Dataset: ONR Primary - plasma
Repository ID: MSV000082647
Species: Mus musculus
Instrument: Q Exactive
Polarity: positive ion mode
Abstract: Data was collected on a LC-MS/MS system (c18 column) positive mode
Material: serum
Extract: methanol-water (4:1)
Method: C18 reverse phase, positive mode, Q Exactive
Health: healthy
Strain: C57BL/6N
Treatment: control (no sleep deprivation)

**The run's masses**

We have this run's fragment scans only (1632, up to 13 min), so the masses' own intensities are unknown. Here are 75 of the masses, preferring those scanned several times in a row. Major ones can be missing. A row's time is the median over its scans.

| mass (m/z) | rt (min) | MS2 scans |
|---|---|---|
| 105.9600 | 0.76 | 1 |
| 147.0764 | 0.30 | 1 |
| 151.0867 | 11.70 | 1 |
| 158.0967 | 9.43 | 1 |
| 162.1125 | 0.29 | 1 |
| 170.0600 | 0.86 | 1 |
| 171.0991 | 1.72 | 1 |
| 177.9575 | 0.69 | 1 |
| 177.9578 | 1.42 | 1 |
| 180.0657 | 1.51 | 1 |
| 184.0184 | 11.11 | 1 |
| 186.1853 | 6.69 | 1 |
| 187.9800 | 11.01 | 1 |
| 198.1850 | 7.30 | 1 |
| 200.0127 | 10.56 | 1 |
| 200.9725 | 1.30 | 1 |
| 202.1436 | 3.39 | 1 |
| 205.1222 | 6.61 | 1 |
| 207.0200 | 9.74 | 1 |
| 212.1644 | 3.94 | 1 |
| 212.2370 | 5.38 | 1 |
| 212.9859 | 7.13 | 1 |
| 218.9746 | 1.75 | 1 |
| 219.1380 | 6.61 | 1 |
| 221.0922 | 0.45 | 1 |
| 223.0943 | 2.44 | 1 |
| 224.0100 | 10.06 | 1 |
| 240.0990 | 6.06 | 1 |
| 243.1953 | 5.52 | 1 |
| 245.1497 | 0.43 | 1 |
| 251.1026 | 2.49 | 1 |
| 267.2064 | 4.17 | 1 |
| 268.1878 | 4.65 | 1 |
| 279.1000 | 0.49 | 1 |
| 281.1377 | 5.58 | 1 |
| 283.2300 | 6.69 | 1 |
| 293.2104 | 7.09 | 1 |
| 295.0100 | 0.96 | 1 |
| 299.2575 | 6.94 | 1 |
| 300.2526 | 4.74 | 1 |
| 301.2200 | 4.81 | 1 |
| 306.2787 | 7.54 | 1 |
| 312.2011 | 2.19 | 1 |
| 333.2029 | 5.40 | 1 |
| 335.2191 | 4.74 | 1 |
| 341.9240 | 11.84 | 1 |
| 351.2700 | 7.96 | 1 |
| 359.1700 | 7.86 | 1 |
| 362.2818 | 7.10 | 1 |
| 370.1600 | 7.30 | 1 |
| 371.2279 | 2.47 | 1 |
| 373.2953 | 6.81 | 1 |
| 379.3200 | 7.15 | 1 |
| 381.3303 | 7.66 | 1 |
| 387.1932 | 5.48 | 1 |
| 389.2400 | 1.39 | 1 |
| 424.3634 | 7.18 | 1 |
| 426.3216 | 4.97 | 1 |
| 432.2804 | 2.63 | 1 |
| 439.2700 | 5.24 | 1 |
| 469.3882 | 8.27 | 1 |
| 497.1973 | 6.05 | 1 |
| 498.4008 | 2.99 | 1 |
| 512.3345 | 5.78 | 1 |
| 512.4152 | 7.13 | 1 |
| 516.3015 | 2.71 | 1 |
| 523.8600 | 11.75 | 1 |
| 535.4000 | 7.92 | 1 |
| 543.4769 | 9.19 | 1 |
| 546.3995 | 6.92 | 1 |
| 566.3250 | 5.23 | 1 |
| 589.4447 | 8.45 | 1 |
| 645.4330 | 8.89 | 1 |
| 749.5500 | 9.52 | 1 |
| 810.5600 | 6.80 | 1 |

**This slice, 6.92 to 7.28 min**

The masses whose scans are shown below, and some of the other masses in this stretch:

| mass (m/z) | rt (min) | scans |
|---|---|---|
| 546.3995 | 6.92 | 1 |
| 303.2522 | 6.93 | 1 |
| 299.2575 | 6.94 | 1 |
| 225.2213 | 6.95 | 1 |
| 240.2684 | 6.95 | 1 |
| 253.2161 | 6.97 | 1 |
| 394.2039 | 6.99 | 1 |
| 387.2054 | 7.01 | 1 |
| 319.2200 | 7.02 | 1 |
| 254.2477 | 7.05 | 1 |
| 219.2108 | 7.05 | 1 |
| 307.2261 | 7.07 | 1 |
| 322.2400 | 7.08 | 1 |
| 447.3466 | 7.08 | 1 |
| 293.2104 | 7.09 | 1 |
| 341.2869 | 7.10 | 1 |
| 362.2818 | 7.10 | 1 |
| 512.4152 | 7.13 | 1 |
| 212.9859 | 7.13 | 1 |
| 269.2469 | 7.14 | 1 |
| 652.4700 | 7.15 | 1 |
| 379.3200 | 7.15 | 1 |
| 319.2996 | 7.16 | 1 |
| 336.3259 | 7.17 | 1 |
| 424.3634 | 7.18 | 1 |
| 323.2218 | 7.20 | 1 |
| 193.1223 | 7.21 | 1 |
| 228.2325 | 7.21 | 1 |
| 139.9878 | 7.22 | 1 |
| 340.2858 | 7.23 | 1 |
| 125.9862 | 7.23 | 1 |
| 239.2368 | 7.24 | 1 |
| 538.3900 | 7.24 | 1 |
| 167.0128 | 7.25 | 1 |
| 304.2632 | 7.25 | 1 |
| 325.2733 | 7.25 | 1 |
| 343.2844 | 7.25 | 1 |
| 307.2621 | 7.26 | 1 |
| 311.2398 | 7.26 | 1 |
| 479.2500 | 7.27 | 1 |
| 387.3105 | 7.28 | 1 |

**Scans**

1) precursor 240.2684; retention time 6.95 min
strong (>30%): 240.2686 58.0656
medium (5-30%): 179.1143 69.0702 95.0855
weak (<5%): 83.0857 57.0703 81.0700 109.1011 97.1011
Composition C16H34N+; not identified further. (p = 1.00).
Peaks:
- m/z 240.2686 C16H34N+ precursor
- m/z 109.1011 C8H13+
- m/z 97.1011 C7H13+
- m/z 95.0855 C7H11+
- m/z 83.0857 C6H11+
- m/z 81.0700 C6H9+
- m/z 69.0702 C5H9+
- m/z 58.0656 C3H8N+
- m/z 57.0703 C4H9+

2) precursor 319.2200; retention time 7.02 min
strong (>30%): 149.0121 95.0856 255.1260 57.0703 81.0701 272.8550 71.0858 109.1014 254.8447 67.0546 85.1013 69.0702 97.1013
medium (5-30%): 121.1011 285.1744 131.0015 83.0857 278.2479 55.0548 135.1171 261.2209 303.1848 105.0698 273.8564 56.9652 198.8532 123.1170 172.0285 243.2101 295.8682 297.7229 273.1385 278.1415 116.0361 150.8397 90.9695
Fragments with one fitting formula: 135.1171 C10H15+, 123.1170 C9H15+, 121.1011 C9H13+, 109.1014 C8H13+, 105.0698 C8H9+, 97.1013 C7H13+, 95.0856 C7H11+, 85.1013 C6H13+, 83.0857 C6H11+, 81.0701 C6H9+, 71.0858 C5H11+, 69.0702 C5H9+, 67.0546 C5H7+, 57.0703 C4H9+, 55.0548 C4H7+. Formula: undetermined. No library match.

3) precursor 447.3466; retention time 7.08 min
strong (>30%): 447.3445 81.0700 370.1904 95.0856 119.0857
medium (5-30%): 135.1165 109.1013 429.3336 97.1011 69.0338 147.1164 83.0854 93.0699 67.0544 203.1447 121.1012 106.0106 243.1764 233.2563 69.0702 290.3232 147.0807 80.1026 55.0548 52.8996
Composition C28H47O4+; not identified further. (p = 0.93).
Peaks:
- m/z 447.3445 C28H47O4+ precursor
- m/z 147.1164 C11H15+
- m/z 147.0807 C10H11O+
- m/z 135.1165 C10H15+
- m/z 121.1012 C9H13+
- m/z 119.0857 C9H11+
- m/z 109.1013 C8H13+
- m/z 97.1011 C7H13+
- m/z 95.0856 C7H11+
- m/z 93.0699 C7H9+
- m/z 83.0854 C6H11+
- m/z 81.0700 C6H9+
- m/z 69.0702 C5H9+
- m/z 69.0338 C4H5O+
- m/z 67.0544 C5H7+
- m/z 55.0548 C4H7+

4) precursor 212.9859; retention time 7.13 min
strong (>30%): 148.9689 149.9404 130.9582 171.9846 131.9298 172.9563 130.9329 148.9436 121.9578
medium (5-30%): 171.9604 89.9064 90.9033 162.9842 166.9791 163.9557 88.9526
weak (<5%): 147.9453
Reads as inorganic or metal-containing ion. (p = 0.80)

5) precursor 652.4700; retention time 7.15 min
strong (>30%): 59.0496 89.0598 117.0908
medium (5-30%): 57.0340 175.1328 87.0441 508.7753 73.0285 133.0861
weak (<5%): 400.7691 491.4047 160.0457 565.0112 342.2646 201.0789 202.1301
Fragments with one fitting formula: 133.0861 C6H13O3+, 89.0598 C4H9O2+, 87.0441 C4H7O2+, 73.0285 C3H5O2+, 59.0496 C3H7O+, 57.0340 C3H5O+. Commonly read as 89.0598 (polyethylene glycol unit), though other structures fit. Formula: undetermined. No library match.

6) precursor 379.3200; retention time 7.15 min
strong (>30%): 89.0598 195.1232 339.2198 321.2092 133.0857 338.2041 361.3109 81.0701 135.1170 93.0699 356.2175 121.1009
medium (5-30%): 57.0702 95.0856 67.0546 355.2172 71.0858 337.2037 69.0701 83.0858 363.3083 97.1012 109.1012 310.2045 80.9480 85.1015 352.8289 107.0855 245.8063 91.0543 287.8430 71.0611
Best ion formula, uncertain: C24H43O3+. (p = 0.80).
Peaks:
- m/z 361.3109 C24H41O2+ loss of H2O
- m/z 135.1170 C10H15+
- m/z 121.1009 C9H13+
- m/z 109.1012 C8H13+
- m/z 107.0855 C8H11+
- m/z 97.1012 C7H13+
- m/z 95.0856 C7H11+
- m/z 93.0699 C7H9+
- m/z 91.0543 C7H7+
- m/z 85.1015 C6H13+
- m/z 83.0858 C6H11+
- m/z 81.0701 C6H9+
- m/z 71.0858 C5H11+
- m/z 69.0701 C5H9+
- m/z 67.0546 C5H7+
- m/z 57.0702 C4H9+

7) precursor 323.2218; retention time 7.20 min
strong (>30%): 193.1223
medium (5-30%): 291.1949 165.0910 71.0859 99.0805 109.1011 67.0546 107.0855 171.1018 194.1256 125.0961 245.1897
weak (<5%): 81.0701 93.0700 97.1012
C19H31O4+; most likely C19H30O4 as [M+H]+. No structure assigned. (p = 0.89).
Peaks:
- m/z 291.1949 C18H27O3+ loss of CH4O
- m/z 245.1897 C17H25O+ loss of C2H6O3
- m/z 193.1223 C12H17O2+
- m/z 171.1018 C9H15O3+
- m/z 165.0910 C10H13O2+
- m/z 125.0961 C8H13O+
- m/z 109.1011 C8H13+
- m/z 107.0855 C8H11+
- m/z 99.0805 C6H11O+
- m/z 97.1012 C7H13+
- m/z 93.0700 C7H9+
- m/z 81.0701 C6H9+
- m/z 71.0859 C5H11+
- m/z 67.0546 C5H7+

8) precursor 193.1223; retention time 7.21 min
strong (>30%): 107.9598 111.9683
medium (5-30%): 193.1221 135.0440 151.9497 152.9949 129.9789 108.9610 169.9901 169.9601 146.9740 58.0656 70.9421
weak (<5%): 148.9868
Best ion formula, uncertain: C12H17O2+. This spectrum alone may not be enough to confirm it. Some main peaks are unassigned, so the spectrum may be mixed.

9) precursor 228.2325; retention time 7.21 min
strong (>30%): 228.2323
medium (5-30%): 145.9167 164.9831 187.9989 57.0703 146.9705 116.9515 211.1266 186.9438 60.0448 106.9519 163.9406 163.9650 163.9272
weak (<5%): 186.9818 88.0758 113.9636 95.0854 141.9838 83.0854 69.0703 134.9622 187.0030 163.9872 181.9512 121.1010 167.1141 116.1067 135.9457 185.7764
Best ion formula, uncertain: C14H30NO+. A better scan would help confirm this.

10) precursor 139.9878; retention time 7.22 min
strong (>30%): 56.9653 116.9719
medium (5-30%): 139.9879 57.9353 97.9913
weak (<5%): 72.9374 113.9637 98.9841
Reads as inorganic or metal-containing ion. (p = 0.80)

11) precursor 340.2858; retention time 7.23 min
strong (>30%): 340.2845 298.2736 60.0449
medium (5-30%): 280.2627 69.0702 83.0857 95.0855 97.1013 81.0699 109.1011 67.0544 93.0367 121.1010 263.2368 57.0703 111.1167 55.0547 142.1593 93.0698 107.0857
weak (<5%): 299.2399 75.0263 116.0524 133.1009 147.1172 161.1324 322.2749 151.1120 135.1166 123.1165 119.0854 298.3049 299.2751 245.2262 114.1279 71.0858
C20H38NO3+; most likely C20H37NO3 as [M+H]+. No structure assigned. (p = 0.79). Likely class: Fatty Acyls.
Peaks:
- m/z 340.2845 C20H38NO3+ precursor
- m/z 322.2749 C20H36NO2+ loss of H2O
- m/z 298.2736 C18H36NO2+ loss of C2H2O
- m/z 280.2627 C18H34NO+ loss of C2H4O2
- m/z 263.2368 C18H31O+ loss of C2H7NO2
- m/z 245.2262 C18H29+
- m/z 161.1324 C12H17+
- m/z 151.1120 C10H15O+
- m/z 147.1172 C11H15+
- m/z 142.1593 C9H20N+
- m/z 135.1166 C10H15+
- m/z 133.1009 C10H13+
- m/z 123.1165 C9H15+
- m/z 121.1010 C9H13+
- m/z 119.0854 C9H11+
- m/z 114.1279 C7H16N+
- m/z 111.1167 C8H15+
- m/z 109.1011 C8H13+
- m/z 107.0857 C8H11+
- m/z 97.1013 C7H13+
- m/z 95.0855 C7H11+
- m/z 93.0698 C7H9+
- m/z 83.0857 C6H11+
- m/z 81.0699 C6H9+
- m/z 71.0858 C5H11+
- m/z 69.0702 C5H9+
- m/z 67.0544 C5H7+
- m/z 60.0449 C2H6NO+
- m/z 57.0703 C4H9+
- m/z 55.0547 C4H7+

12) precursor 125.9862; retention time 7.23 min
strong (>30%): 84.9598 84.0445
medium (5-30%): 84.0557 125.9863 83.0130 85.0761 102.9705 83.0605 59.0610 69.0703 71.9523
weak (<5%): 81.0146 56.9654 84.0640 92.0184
Formula: undetermined. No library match.

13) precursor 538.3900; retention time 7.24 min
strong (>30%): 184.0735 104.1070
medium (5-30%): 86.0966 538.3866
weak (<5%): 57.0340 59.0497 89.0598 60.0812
Fragments with one fitting formula: 104.1070 C5H14NO+, 86.0966 C5H12N+. Commonly read as 104.1070 (choline), though other structures fit. Formula candidates: C34H52NO4+ 0.37. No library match.

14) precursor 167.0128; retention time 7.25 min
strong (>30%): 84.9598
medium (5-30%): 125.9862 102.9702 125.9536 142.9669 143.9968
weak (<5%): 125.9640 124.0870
Reads as inorganic or metal-containing ion. (p = 0.80)

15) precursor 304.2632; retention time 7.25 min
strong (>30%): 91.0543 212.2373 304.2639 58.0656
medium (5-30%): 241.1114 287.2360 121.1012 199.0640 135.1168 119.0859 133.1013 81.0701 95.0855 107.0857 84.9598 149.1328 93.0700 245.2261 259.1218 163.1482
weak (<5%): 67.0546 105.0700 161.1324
Composition C20H34NO+; not identified further. A better scan would help confirm this. (p = 0.95).
Peaks:
- m/z 304.2639 C20H34NO+ precursor
- m/z 287.2360 C20H31O+ loss of NH3
- m/z 245.2261 C18H29+ loss of C2H5NO
- m/z 212.2373 C14H30N+ loss of C6H4O
- m/z 163.1482 C12H19+
- m/z 161.1324 C12H17+
- m/z 149.1328 C11H17+
- m/z 135.1168 C10H15+
- m/z 133.1013 C10H13+
- m/z 121.1012 C9H13+
- m/z 119.0859 C9H11+
- m/z 107.0857 C8H11+
- m/z 105.0700 C8H9+
- m/z 95.0855 C7H11+
- m/z 93.0700 C7H9+
- m/z 91.0543 C7H7+
- m/z 81.0701 C6H9+
- m/z 67.0546 C5H7+
- m/z 58.0656 C3H8N+

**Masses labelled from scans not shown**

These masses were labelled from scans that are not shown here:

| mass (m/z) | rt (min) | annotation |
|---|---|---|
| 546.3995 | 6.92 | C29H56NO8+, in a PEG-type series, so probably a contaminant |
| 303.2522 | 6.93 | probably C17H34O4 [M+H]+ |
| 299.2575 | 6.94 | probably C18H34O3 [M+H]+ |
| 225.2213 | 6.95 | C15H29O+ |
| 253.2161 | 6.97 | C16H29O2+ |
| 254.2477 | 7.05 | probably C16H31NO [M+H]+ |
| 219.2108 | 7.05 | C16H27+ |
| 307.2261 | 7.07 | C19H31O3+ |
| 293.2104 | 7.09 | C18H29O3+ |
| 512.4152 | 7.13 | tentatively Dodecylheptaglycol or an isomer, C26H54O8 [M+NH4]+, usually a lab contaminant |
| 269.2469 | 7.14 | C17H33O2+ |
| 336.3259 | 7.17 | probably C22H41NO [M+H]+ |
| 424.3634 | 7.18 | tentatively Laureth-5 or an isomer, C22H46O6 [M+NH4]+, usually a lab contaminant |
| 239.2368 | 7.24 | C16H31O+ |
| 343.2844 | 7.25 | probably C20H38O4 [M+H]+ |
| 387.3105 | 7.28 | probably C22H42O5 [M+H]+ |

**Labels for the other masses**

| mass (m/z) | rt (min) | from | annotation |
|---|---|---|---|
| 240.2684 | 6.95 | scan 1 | C16H34N+ |
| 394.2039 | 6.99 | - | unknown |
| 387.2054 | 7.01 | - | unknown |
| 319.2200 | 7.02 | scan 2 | unknown |
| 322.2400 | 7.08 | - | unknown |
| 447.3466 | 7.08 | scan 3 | C28H47O4+ |
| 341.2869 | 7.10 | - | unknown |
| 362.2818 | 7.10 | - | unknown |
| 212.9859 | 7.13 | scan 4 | probably an inorganic or metal-containing ion |
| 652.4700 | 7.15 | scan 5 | unknown |
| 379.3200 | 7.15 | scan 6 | tentatively C24H43O3+ |
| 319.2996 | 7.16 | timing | probably [M+H-NH3]+ of the molecule that gives 336.3259 (C22H41NO) |
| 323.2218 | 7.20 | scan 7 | probably C19H30O4 [M+H]+ |
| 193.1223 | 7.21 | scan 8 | tentatively C12H17O2+ (the spectrum may be mixed) |
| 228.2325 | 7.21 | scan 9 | tentatively C14H30NO+ |
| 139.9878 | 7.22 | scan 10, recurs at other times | probably an inorganic or metal-containing ion (perhaps background, or a peak's tail) |
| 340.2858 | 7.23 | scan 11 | probably C20H37NO3 [M+H]+ |
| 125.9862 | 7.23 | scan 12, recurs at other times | unknown (perhaps background, or a peak's tail) |
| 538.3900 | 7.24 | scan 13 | unknown |
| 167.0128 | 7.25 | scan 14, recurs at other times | probably an inorganic or metal-containing ion (perhaps background, or a peak's tail) |
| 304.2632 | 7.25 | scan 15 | probably C20H34NO+ |
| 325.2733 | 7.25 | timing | probably [M+H-H2O]+ of the molecule that gives 343.2844 (C20H38O4) |
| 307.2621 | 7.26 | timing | probably [M+H-2H2O]+ of the molecule that gives 343.2844 (C20H38O4) |
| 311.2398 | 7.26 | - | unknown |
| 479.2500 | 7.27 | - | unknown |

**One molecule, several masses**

- At 7.17 min, 2 masses probably come from one molecule, C22H41NO: 336.3259 [M+H]+ and 319.2996 [M+H-NH3]+.
- At 7.25 min, 3 masses probably come from one molecule, C20H38O4: 343.2844 [M+H]+, 325.2733 [M+H-H2O]+ and 307.2621 [M+H-2H2O]+.